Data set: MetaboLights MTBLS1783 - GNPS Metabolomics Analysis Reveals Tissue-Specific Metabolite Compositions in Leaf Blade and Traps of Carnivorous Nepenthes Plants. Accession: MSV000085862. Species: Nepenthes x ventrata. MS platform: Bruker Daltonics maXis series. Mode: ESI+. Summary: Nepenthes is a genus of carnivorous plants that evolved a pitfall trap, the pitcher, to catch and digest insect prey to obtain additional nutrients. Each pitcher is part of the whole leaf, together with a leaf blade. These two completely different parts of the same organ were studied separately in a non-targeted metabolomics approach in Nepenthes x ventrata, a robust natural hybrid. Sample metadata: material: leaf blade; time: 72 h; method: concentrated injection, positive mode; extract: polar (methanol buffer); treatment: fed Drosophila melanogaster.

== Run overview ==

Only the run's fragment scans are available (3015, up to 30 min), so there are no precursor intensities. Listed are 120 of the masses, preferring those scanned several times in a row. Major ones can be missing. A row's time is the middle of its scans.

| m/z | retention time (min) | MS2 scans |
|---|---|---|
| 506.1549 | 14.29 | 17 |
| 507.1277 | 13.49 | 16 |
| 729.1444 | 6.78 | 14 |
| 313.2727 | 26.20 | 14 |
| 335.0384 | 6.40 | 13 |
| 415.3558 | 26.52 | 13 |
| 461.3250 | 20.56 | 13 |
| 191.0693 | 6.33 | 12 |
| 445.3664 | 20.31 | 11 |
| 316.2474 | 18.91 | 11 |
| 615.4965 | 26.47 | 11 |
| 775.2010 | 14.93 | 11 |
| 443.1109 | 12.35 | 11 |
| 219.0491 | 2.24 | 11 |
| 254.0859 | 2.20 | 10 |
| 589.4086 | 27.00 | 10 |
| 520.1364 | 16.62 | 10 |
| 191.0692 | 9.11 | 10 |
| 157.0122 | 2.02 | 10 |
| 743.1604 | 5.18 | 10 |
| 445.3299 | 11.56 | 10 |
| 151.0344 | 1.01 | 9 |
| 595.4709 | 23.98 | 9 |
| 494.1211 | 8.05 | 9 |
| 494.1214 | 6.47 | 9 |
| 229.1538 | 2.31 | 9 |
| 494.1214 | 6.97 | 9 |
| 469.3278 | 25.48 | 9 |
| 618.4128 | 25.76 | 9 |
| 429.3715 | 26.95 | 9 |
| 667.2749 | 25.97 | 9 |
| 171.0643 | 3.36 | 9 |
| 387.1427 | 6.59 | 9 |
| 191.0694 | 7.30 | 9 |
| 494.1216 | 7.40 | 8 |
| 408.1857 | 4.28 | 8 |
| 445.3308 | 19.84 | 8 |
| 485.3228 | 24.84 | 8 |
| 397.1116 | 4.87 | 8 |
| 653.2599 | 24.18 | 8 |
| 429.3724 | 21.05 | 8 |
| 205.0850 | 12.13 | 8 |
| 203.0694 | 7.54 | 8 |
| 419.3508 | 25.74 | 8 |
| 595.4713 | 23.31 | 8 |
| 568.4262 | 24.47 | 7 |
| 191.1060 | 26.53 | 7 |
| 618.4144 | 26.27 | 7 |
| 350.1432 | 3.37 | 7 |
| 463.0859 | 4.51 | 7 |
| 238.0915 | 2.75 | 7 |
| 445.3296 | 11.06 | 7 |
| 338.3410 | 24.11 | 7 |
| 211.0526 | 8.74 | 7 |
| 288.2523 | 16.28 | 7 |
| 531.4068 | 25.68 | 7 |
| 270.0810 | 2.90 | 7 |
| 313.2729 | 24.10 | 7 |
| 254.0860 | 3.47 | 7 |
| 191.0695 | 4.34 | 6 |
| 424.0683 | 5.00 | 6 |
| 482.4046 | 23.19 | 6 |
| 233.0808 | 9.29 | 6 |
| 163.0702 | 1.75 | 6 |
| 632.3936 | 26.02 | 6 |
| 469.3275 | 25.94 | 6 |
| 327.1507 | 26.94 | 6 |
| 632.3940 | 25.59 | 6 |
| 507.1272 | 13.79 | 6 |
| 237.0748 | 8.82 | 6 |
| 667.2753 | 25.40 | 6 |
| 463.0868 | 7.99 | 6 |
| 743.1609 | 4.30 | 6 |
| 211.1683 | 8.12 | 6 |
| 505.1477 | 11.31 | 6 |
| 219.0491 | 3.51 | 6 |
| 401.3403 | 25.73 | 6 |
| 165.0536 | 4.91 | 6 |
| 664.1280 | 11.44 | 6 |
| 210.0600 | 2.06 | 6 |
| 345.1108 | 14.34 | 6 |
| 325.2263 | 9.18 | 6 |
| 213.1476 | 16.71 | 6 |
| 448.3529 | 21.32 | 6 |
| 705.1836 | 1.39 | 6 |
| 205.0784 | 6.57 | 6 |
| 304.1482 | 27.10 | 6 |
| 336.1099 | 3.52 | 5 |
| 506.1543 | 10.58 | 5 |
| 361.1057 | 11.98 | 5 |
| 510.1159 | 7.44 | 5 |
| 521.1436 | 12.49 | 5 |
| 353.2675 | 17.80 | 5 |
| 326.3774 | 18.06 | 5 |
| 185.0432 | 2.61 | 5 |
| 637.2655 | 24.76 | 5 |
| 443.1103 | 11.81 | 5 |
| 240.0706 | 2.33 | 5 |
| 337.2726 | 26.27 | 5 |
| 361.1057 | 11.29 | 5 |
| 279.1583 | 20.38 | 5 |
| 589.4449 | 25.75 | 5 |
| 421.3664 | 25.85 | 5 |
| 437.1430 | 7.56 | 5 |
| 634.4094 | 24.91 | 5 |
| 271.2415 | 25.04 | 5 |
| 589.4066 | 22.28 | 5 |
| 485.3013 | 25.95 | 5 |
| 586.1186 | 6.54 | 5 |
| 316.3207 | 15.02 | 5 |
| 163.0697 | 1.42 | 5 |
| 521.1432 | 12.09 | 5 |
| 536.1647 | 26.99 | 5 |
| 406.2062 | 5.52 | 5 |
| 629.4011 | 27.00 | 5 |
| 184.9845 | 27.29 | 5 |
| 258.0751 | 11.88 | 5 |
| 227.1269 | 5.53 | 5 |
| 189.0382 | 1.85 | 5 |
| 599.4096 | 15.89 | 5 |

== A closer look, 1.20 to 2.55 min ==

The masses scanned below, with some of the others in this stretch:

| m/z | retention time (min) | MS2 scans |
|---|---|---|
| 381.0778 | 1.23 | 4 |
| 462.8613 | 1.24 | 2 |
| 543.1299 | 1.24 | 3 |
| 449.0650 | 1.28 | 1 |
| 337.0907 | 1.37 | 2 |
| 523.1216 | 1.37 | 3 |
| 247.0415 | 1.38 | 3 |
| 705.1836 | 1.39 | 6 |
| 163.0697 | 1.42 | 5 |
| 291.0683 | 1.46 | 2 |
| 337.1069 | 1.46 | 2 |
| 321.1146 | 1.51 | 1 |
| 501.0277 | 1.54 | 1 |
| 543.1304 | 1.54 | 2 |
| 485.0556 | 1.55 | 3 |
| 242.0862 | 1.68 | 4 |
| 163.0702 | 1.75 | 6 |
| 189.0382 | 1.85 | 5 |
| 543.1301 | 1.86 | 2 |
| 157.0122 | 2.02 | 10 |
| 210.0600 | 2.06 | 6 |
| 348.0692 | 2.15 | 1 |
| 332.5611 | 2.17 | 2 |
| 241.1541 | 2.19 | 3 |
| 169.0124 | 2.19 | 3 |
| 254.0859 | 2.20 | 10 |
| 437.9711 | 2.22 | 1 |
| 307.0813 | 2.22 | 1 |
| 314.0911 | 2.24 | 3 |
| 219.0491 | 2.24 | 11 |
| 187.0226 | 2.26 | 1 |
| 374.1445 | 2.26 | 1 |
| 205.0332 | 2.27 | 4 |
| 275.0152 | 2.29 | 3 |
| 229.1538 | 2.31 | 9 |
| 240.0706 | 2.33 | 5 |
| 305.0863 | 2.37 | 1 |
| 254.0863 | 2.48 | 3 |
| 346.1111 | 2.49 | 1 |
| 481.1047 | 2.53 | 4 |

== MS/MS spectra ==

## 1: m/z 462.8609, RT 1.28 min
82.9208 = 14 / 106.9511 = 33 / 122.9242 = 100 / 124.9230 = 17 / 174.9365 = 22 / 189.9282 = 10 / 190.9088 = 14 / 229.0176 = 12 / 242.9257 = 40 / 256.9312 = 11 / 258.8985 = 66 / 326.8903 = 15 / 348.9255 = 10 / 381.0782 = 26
Reads as inorganic or metal-containing ion. Confidence 0.65.

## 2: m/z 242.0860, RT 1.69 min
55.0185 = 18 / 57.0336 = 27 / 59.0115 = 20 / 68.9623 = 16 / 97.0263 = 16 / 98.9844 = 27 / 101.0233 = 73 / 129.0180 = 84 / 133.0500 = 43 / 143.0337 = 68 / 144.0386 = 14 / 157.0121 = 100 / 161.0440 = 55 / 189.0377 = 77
Ion C7H16NO8+, likely [M+NH4]+ of C7H12O8; structure open. A better scan would help confirm this. Confidence 0.92.
Annotated peaks:
- m/z 55.0185 C3H3O+
- m/z 57.0336 C3H5O+ (loss of C4H11NO7)
- m/z 101.0233 C4H5O3+
- m/z 129.0180 C5H5O4+
- m/z 133.0500 C5H9O4+ (loss of C2H7NO4)
- m/z 143.0337 C6H7O4+
- m/z 157.0121 C6H5O5+
- m/z 161.0440 C6H9O5+

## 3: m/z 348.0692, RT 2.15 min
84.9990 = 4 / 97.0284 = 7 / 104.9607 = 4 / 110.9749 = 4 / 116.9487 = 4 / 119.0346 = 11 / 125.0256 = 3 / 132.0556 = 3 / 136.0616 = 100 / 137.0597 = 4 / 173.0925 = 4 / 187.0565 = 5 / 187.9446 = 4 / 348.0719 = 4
[M+H]+ of C10H14N5O7P; a weak lead is adenosine 5'-monophosphate, Nc1ncnc2c1ncn2C1OC(COP(=O)(O)O)C(O)C1O or something close to it. Confidence 0.65.
Structure candidates for C10H14N5O7P [M+H]+, most likely first:
- adenosine 5'-monophosphate, Nc1ncnc2c1ncn2C1OC(COP(=O)(O)O)C(O)C1O 0.22
- 2'-Adenylic acid, Nc1ncnc2c1ncn2C1OC(CO)C(O)C1OP(=O)(O)O 0.09
- 3'-AMP, Nc1ncnc2c1ncn2C1OC(CO)C(OP(=O)(O)O)C1O 0.08
- N=c1ncn(C2OC(COP(=O)(O)O)C(O)C2O)c2nc[nH]c12 0.05
- 7-(5-O-phosphono-ribofuranosyl)-7H-purin-2-amine, N=c1nc2ncn(C3OC(COP(=O)(O)O)C(O)C3O)c2c[nH]1 0.05
- something else 0.51
Annotated peaks:
- m/z 97.0284 C5H5O2+
- m/z 119.0346 C5H3N4+
- m/z 136.0616 C5H6N5+
- m/z 173.0925 C7H13N2O3+ (loss of C3H2N3O4P)
- m/z 348.0719 precursor

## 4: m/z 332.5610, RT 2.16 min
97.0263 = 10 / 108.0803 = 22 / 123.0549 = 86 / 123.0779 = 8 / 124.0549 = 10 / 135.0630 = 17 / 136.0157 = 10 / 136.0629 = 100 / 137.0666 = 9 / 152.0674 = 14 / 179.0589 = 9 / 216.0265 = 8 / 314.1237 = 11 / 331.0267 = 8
By mass alone: 123.0549 C6H7N2O+, 108.0803 C7H10N+.

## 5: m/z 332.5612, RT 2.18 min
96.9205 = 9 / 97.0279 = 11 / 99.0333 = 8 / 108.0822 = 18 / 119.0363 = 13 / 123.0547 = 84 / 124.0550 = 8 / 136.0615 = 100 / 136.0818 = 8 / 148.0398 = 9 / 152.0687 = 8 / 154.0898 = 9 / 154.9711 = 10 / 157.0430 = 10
By mass alone: 123.0547 C6H7N2O+, 97.0279 C5H5O2+.

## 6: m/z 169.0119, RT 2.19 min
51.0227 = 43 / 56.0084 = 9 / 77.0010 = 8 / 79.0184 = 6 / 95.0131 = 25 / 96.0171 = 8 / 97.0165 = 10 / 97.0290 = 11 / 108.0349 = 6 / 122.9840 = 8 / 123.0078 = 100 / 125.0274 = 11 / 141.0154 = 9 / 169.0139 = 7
Ion C7H5O5+, likely [M+H]+ of C7H4O5; structure open. A better scan would help confirm this. Confidence 0.87.
Structure candidates for C7H4O5 [M+H]+, most likely first:
- 3-(2,5-dioxofuran-3-yl)prop-2-enoic acid, O=C(O)C=CC1=CC(=O)OC1=O 0.17
- 6-formyl-4-oxopyran-2-carboxylic acid, O=Cc1cc(=O)cc(C(=O)O)o1 0.06
- O=Cc1cc(C(=O)O)oc(=O)c1 (in silico) 0.04
- O=Cc1ccc(C(=O)O)oc1=O (in silico) 0.03
- something else 0.70
Annotated peaks:
- m/z 51.0227 C4H3+ (loss of C3H2O5)
- m/z 79.0184 C5H3O+ (loss of C2H2O4)
- m/z 95.0131 C5H3O2+ (loss of C2H2O3)
- m/z 97.0290 C5H5O2+ (loss of C2O3)
- m/z 169.0139 precursor

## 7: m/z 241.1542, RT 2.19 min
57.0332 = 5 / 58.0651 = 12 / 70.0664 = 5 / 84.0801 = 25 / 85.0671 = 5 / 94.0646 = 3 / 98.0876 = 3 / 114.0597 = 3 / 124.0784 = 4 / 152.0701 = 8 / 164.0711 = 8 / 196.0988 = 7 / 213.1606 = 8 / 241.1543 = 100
Best ion formula, uncertain: C12H21N2O3+.

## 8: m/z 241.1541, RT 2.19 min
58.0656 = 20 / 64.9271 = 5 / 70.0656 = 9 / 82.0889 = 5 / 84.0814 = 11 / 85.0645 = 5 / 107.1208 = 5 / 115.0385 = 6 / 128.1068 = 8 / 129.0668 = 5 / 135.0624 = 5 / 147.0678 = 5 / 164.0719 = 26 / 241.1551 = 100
Best ion formula, uncertain: C12H21N2O3+. A better scan would help confirm this.

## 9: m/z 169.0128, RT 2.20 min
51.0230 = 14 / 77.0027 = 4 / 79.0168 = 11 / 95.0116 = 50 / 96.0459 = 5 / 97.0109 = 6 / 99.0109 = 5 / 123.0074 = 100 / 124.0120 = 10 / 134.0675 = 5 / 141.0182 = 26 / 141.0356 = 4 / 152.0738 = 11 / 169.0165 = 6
Ion C7H5O5+, likely [M+H]+ of C7H4O5; structure open. A better scan would help confirm this. Confidence 0.82.
Structure candidates for C7H4O5 [M+H]+, most likely first:
- 6-hydroxy-3,4-dioxocyclohexa-1,5-diene-1-carboxylic acid, O=C(O)C1=CC(=O)C(=O)C=C1O 0.09
- O=C(O)c1ccc(O)c2ooc12 0.08
- 6-formyl-4-oxopyran-2-carboxylic acid, O=Cc1cc(=O)cc(C(=O)O)o1 0.03
- 3-(2,5-dioxofuran-3-yl)prop-2-enoic acid, O=C(O)C=CC1=CC(=O)OC1=O 0.03
- something else 0.77
Annotated peaks:
- m/z 51.0230 C4H3+ (loss of C3H2O5)
- m/z 79.0168 C5H3O+ (loss of C2H2O4)
- m/z 95.0116 C5H3O2+ (loss of C2H2O3)
- m/z 141.0182 C6H5O4+ (loss of CO)

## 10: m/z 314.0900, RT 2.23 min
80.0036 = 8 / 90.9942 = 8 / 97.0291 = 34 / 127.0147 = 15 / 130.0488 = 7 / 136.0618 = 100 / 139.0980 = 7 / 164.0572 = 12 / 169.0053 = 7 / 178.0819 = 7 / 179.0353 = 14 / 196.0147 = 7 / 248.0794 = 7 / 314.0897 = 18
Best ion formula, uncertain: C11H16N5O4S+. Confidence 0.60.
Structure candidates for C11H15N5O4S [M+H]+, most likely first:
- 5'-Deoxy-5'-(methylsulfinyl)adenosine, C[S+]([O-])CC1OC(n2cnc3c(N)ncnc32)C(O)C1O 0.21
- CSC1(n2cnc3c(N)ncnc32)OC(CO)C(O)C1O 0.03
- something else 0.76
Annotated peaks:
- m/z 97.0291 C5H5O2+
- m/z 130.0488 C5H8NO3+ (loss of C6H8N4OS)
- m/z 136.0618 C5H6N5+ (loss of C6H10O4S)
- m/z 139.0980 C6H11N4+ (loss of C5H5NO4S)
- m/z 164.0572 C6H6N5O+ (loss of C5H10O3S)
- m/z 178.0819 C5H12N3O4+ (loss of C6H4N2S)
- m/z 314.0897 precursor

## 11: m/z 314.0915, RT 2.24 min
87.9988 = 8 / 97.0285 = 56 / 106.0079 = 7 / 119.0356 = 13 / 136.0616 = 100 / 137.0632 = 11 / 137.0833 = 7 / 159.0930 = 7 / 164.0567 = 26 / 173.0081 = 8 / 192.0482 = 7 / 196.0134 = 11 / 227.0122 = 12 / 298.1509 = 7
Best ion formula, uncertain: C11H16N5O4S+. Confidence 0.59.
Structure candidates for C11H15N5O4S [M+H]+, most likely first:
- 5'-Deoxy-5'-(methylsulfinyl)adenosine, C[S+]([O-])CC1OC(n2cnc3c(N)ncnc32)C(O)C1O 0.14
- Nc1ncnc2c1ncn2C1OC(COCS)C(O)C1O 0.04
- something else 0.82
Annotated peaks:
- m/z 97.0285 C5H5O2+
- m/z 119.0356 C5H3N4+ (loss of C6H13NO4S)
- m/z 136.0616 C5H6N5+ (loss of C6H10O4S)
- m/z 164.0567 C6H6N5O+ (loss of C5H10O3S)
- m/z 227.0122 C8H7N2O4S+ (loss of C3H9N3)

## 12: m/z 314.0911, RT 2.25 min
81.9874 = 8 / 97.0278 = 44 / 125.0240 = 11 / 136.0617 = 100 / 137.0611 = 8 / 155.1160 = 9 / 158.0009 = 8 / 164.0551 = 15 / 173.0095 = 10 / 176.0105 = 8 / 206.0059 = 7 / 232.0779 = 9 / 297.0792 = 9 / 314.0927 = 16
Best ion formula, uncertain: C11H16N5O4S+. Confidence 0.60.
Structure candidates for C11H15N5O4S [M+H]+, most likely first:
- 5'-Deoxy-5'-(methylsulfinyl)adenosine, C[S+]([O-])CC1OC(n2cnc3c(N)ncnc32)C(O)C1O 0.14
- Nc1ncnc2c1ncn2C1OC(COCS)C(O)C1O 0.07
- CSC1(n2cnc3c(N)ncnc32)OC(CO)C(O)C1O 0.04
- something else 0.75
Annotated peaks:
- m/z 97.0278 C5H5O2+
- m/z 125.0240 C6H5O3+ (loss of C5H11N5OS)
- m/z 136.0617 C5H6N5+ (loss of C6H10O4S)
- m/z 158.0009 C4H4N3O2S+ (loss of C7H12N2O2)
- m/z 314.0927 precursor

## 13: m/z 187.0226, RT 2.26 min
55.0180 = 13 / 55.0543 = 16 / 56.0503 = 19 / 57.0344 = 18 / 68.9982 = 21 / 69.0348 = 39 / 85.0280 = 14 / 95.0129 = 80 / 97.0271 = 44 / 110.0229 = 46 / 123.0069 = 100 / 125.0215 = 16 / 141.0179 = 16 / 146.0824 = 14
The ion is C7H7O6+. A better scan would help confirm this.

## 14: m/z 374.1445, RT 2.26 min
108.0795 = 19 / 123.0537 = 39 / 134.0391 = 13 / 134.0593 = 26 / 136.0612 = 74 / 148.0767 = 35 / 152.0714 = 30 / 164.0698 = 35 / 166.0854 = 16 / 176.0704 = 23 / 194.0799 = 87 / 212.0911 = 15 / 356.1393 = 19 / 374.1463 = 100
By mass alone: 136.0612 C5H6N5+. Often a marker: 136.0612 (protonated adenine); isomers are possible.

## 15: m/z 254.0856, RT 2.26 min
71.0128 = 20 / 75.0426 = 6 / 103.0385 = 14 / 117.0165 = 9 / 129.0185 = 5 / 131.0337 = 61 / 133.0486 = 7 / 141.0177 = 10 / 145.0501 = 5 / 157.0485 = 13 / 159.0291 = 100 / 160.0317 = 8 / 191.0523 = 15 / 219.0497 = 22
Ion C8H16NO8+, likely [M+NH4]+ of C8H12O8; structure open. Confidence 0.97.
Structure candidates for C8H12O8 [M+NH4]+, most likely first:
- COC(=O)C(O)C(O)(CC(=O)O)C(=O)OC 0.11
- COC(=O)C1OC(O)C(O)OC1C(=O)OC (in silico) 0.04
- something else 0.85
Annotated peaks:
- m/z 71.0128 C3H3O2+ (loss of C5H13NO6)
- m/z 103.0385 C4H7O3+ (loss of C4H9NO5)
- m/z 129.0185 C5H5O4+
- m/z 131.0337 C5H7O4+ (loss of C3H9NO4)
- m/z 133.0486 C5H9O4+ (loss of C3H7NO4)
- m/z 141.0177 C6H5O4+
- m/z 145.0501 C6H9O4+ (loss of C2H7NO4)
- m/z 157.0485 C7H9O4+
- m/z 159.0291 C6H7O5+
- m/z 219.0497 C8H11O7+ (loss of H2O + NH3)

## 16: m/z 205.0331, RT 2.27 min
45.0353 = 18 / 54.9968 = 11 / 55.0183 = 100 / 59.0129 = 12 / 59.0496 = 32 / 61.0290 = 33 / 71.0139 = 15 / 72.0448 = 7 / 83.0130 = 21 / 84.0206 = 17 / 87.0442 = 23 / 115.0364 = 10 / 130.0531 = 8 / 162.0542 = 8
Best ion formula, uncertain: C7H9O7+. Confidence 0.84.
Annotated peaks:
- m/z 55.0183 C3H3O+ (loss of C4H6O6)
- m/z 59.0129 C2H3O2+ (loss of C5H6O5)
- m/z 59.0496 C3H7O+ (loss of C4H2O6)
- m/z 61.0290 C2H5O2+ (loss of C5H4O5)
- m/z 83.0130 C4H3O2+ (loss of C3H6O5)
- m/z 87.0442 C4H7O2+ (loss of C3H2O5)

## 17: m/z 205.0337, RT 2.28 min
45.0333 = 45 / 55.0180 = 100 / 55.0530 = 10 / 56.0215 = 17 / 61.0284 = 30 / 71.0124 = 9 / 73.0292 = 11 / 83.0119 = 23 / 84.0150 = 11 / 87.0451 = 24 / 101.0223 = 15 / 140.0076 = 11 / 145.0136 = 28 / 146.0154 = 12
Ion C7H9O7+, likely [M+H]+ of C7H8O7; structure open. Confidence 0.83.
Structure candidates for C7H8O7 [M+H]+, most likely first:
- COC(=O)C(O)C1COC(=O)C(=O)O1 (in silico) 0.08
- dimethyl 2-oxo-1,3-dioxolane-4,5-dicarboxylate, COC(=O)C1OC(=O)OC1C(=O)OC 0.06
- COC(=O)C1OC(=O)C(=O)OC1CO (in silico) 0.03
- something else 0.83
Annotated peaks:
- m/z 45.0333 C2H5O+ (loss of C5H4O6)
- m/z 55.0180 C3H3O+ (loss of C4H6O6)
- m/z 61.0284 C2H5O2+ (loss of C5H4O5)
- m/z 71.0124 C3H3O2+ (loss of C4H6O5)
- m/z 73.0292 C3H5O2+ (loss of C4H4O5)
- m/z 83.0119 C4H3O2+ (loss of C3H6O5)
- m/z 101.0223 C4H5O3+ (loss of C3H4O4)
- m/z 145.0136 C5H5O5+ (loss of C2H4O2)

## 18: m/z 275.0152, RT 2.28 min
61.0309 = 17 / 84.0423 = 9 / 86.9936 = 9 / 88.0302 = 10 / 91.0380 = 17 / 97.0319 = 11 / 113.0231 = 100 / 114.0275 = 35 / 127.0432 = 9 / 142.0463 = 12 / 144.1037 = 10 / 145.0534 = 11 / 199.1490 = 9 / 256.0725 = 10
Ion C8H12KO8+, likely [M+K]+ of C8H12O8; structure open. Another ion of the same compound would help confirm this. Confidence 0.85.
Annotated peaks:
- m/z 91.0380 C3H7O3+ (loss of C5H5KO5)
- m/z 113.0231 C5H5O3+ (loss of C3H7KO5)

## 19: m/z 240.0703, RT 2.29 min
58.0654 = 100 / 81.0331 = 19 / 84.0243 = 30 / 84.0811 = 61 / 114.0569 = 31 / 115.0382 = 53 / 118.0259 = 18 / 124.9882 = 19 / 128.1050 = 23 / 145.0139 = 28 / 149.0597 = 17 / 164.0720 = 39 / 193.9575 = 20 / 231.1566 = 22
By mass alone: 84.0811 C5H10N+, 81.0331 C5H5O+, 58.0654 C3H8N+. Often a marker: 84.0811 (lysine or pipecolate immonium); isomers are possible. Candidate ion formulas, none certain: C7H14NO8+, score 0.15.

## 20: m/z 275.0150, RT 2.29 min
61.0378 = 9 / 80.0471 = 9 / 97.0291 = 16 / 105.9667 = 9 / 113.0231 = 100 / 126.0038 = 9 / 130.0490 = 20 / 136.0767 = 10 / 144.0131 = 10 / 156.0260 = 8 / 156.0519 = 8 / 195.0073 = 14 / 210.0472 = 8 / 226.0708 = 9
By mass alone: 130.0490 C5H8NO3+, 113.0231 C5H5O3+.

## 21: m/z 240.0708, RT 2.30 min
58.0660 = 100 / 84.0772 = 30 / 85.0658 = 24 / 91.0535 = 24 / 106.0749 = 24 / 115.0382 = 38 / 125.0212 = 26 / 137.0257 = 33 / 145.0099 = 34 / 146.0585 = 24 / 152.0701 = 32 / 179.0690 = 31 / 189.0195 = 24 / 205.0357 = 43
No confident match or formula.

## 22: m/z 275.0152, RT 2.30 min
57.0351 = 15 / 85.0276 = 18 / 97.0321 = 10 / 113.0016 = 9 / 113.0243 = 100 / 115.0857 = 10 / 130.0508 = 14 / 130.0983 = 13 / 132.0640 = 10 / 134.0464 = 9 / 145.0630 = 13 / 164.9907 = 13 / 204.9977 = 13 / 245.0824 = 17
Best ion formula, uncertain: C8H12KO8+. Another ion of the same compound would help confirm this.

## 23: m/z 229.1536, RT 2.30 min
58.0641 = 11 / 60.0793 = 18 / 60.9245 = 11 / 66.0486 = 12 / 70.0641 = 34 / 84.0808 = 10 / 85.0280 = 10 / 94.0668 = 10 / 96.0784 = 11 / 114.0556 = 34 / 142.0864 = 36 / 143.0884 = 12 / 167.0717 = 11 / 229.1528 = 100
Best ion formula, uncertain: C11H21N2O3+.

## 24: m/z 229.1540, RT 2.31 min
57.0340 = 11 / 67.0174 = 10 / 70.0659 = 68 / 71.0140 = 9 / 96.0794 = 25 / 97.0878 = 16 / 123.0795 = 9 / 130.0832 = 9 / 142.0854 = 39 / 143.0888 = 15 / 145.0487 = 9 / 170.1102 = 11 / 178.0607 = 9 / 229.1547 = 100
The ion is C11H21N2O3+. A better scan would help confirm this.

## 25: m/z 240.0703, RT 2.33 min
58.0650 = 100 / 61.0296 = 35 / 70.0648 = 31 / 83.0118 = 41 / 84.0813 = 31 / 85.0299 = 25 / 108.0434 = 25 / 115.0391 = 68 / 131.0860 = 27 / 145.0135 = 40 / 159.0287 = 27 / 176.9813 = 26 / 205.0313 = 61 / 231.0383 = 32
By mass alone: 115.0391 C5H7O3+, 70.0648 C4H8N+, 58.0650 C3H8N+. Often a marker: 70.0648 (proline immonium); isomers are possible.

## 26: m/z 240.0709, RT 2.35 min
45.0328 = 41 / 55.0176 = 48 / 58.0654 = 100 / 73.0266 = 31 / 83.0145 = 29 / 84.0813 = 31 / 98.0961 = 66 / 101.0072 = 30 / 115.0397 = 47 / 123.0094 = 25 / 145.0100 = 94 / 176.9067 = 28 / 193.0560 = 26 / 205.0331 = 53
Losses from the precursor: H2O + NH3 to 205.0331. By mass alone: 58.0654 C3H8N+, 45.0328 C2H5O+.

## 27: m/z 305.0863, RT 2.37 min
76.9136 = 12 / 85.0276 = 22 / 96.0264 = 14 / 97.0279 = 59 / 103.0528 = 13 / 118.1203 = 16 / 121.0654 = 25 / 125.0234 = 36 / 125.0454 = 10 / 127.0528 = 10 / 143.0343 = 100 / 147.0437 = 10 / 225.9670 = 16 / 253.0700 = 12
Ion C12H17O9+, likely [M+H]+ of C12H16O9; structure open. Confidence 0.82.
Structure candidates for C12H16O9 [M+H]+, most likely first:
- Cc1occ(O)c(=O)c1OC1OC(CO)C(O)C(O)C1O 0.29
- O=c1cc(CO)occ1OC1OC(CO)C(O)C(O)C1O 0.08
- O=c1cc(COC2OC(CO)C(O)C(O)C2O)occ1O 0.04
- OCC1OC(Oc2cc(O)c(O)c(O)c2)C(O)C(O)C1O (in silico) 0.03
- something else 0.56
Annotated peaks:
- m/z 85.0276 C4H5O2+
- m/z 97.0279 C5H5O2+
- m/z 121.0654 C8H9O+ (loss of C4H8O8)
- m/z 125.0234 C6H5O3+ (loss of C6H12O6)
- m/z 143.0343 C6H7O4+ (loss of C6H10O5)
- m/z 147.0437 C9H7O2+

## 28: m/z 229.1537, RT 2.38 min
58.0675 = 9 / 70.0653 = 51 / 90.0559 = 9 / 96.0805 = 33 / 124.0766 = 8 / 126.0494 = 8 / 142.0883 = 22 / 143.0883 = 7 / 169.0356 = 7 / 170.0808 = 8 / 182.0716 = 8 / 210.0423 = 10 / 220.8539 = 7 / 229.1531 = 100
Ion C11H21N2O3+, likely [M+H]+ of C11H20N2O3; structure open.

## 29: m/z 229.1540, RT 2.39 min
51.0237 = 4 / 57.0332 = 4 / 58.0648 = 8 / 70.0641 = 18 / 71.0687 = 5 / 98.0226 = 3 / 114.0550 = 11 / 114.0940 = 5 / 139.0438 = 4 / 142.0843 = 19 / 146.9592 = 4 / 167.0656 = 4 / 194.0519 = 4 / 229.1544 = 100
The ion is C11H21N2O3+. A better scan would help confirm this.

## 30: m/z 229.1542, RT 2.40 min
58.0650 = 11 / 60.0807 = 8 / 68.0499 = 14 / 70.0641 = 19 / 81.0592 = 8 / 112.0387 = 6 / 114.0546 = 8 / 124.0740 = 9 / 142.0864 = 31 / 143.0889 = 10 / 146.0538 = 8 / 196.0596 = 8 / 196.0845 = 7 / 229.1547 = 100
Best ion formula, uncertain: C11H21N2O3+. Confidence 0.64.
Annotated peaks:
- m/z 58.0650 C3H8N+ (loss of C8H13NO3)
- m/z 60.0807 C3H10N+ (loss of C8H11NO3)
- m/z 68.0499 C4H6N+ (loss of C7H15NO3)
- m/z 70.0641 C4H8N+ (loss of C7H13NO3)
- m/z 112.0387 C5H6NO2+ (loss of C6H15NO)
- m/z 114.0546 C5H8NO2+ (loss of C6H13NO)
- m/z 142.0864 C7H12NO2+ (loss of C4H9NO)
- m/z 229.1547 precursor

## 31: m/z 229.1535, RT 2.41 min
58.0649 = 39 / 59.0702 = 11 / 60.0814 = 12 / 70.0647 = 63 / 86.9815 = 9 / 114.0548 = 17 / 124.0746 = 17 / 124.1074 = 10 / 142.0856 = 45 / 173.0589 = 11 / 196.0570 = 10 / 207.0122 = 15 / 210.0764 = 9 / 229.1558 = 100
By mass alone: 114.0548 C5H8NO2+, 70.0647 C4H8N+, 58.0649 C3H8N+. Often a marker: 70.0647 (proline immonium); isomers are possible. Candidate ion formulas, none certain: C11H21N2O3+, score 0.12.

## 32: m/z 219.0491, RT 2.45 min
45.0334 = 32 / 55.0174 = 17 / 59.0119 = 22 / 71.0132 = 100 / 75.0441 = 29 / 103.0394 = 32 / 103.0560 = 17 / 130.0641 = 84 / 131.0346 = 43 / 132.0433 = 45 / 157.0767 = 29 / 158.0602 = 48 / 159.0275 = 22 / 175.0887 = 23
Comes out with scan 15, and the two masses fit one molecule, C8H12O8, as [M+NH4]+ there and [M+H-H2O]+ here. So this ion is probably C8H11O7+.

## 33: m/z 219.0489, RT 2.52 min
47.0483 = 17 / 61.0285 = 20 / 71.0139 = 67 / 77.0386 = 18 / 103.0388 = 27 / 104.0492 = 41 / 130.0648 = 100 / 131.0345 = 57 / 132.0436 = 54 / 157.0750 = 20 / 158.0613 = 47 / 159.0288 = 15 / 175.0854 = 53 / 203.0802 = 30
This mass peaks at the same time as that of scan 15, and the two masses fit one molecule, C8H12O8, as [M+NH4]+ there and [M+H-H2O]+ here. The ion is then C8H11O7+.

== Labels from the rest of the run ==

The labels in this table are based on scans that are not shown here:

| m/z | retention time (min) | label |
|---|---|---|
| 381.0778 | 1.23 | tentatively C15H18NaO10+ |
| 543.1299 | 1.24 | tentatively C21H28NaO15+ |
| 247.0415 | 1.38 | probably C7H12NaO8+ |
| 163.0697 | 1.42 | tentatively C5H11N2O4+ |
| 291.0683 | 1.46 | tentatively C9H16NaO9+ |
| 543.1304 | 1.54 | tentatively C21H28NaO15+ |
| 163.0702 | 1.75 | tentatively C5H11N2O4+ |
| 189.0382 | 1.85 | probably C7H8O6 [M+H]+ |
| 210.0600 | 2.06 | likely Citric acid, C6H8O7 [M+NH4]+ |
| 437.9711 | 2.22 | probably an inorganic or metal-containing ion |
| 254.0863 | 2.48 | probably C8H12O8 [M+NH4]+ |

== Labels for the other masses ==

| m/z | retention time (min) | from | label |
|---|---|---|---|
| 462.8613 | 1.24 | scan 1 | probably an inorganic or metal-containing ion |
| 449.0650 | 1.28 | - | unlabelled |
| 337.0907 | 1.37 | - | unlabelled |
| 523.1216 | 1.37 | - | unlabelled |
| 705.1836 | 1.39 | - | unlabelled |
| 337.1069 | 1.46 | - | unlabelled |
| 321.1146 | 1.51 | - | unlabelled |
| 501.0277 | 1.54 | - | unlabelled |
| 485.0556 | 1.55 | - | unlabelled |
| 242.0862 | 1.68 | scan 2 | probably C7H12O8 [M+NH4]+ |
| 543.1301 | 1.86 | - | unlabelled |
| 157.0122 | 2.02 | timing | probably [M+H-2H2O]+ of the molecule that gives 210.0600 (likely Citric acid) |
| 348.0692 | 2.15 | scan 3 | tentatively adenosine 5'-monophosphate or an isomer, C10H14N5O7P [M+H]+ |
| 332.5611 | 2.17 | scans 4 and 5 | unlabelled |
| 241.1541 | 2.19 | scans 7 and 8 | tentatively C12H21N2O3+ |
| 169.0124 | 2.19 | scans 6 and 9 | probably C7H4O5 [M+H]+ |
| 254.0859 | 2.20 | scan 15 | probably C8H12O8 [M+NH4]+ |
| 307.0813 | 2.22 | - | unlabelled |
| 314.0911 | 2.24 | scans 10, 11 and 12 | tentatively C11H16N5O4S+ |
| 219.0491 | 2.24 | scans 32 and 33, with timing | probably [M+H-H2O]+ of the molecule that gives 254.0859 (C8H12O8) |
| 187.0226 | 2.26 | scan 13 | probably C7H7O6+ |
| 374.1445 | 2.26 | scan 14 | unlabelled |
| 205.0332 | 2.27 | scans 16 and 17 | probably C7H8O7 [M+H]+ |
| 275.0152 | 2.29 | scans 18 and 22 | probably C8H12O8 [M+K]+ |
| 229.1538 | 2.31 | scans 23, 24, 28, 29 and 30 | probably C11H20N2O3 [M+H]+ |
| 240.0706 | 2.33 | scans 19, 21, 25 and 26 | unlabelled |
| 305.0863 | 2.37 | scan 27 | probably C12H16O9 [M+H]+ |
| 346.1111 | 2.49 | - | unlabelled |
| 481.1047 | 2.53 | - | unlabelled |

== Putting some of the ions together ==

- At 2.06 min, 2 masses probably come from one molecule, likely Citric acid (C6H8O7): 210.0600 [M+NH4]+ and 157.0122 [M+H-2H2O]+.
- At 2.20 min, 2 masses probably come from one molecule, C8H12O8: 254.0859 [M+NH4]+ and 219.0491 [M+H-H2O]+.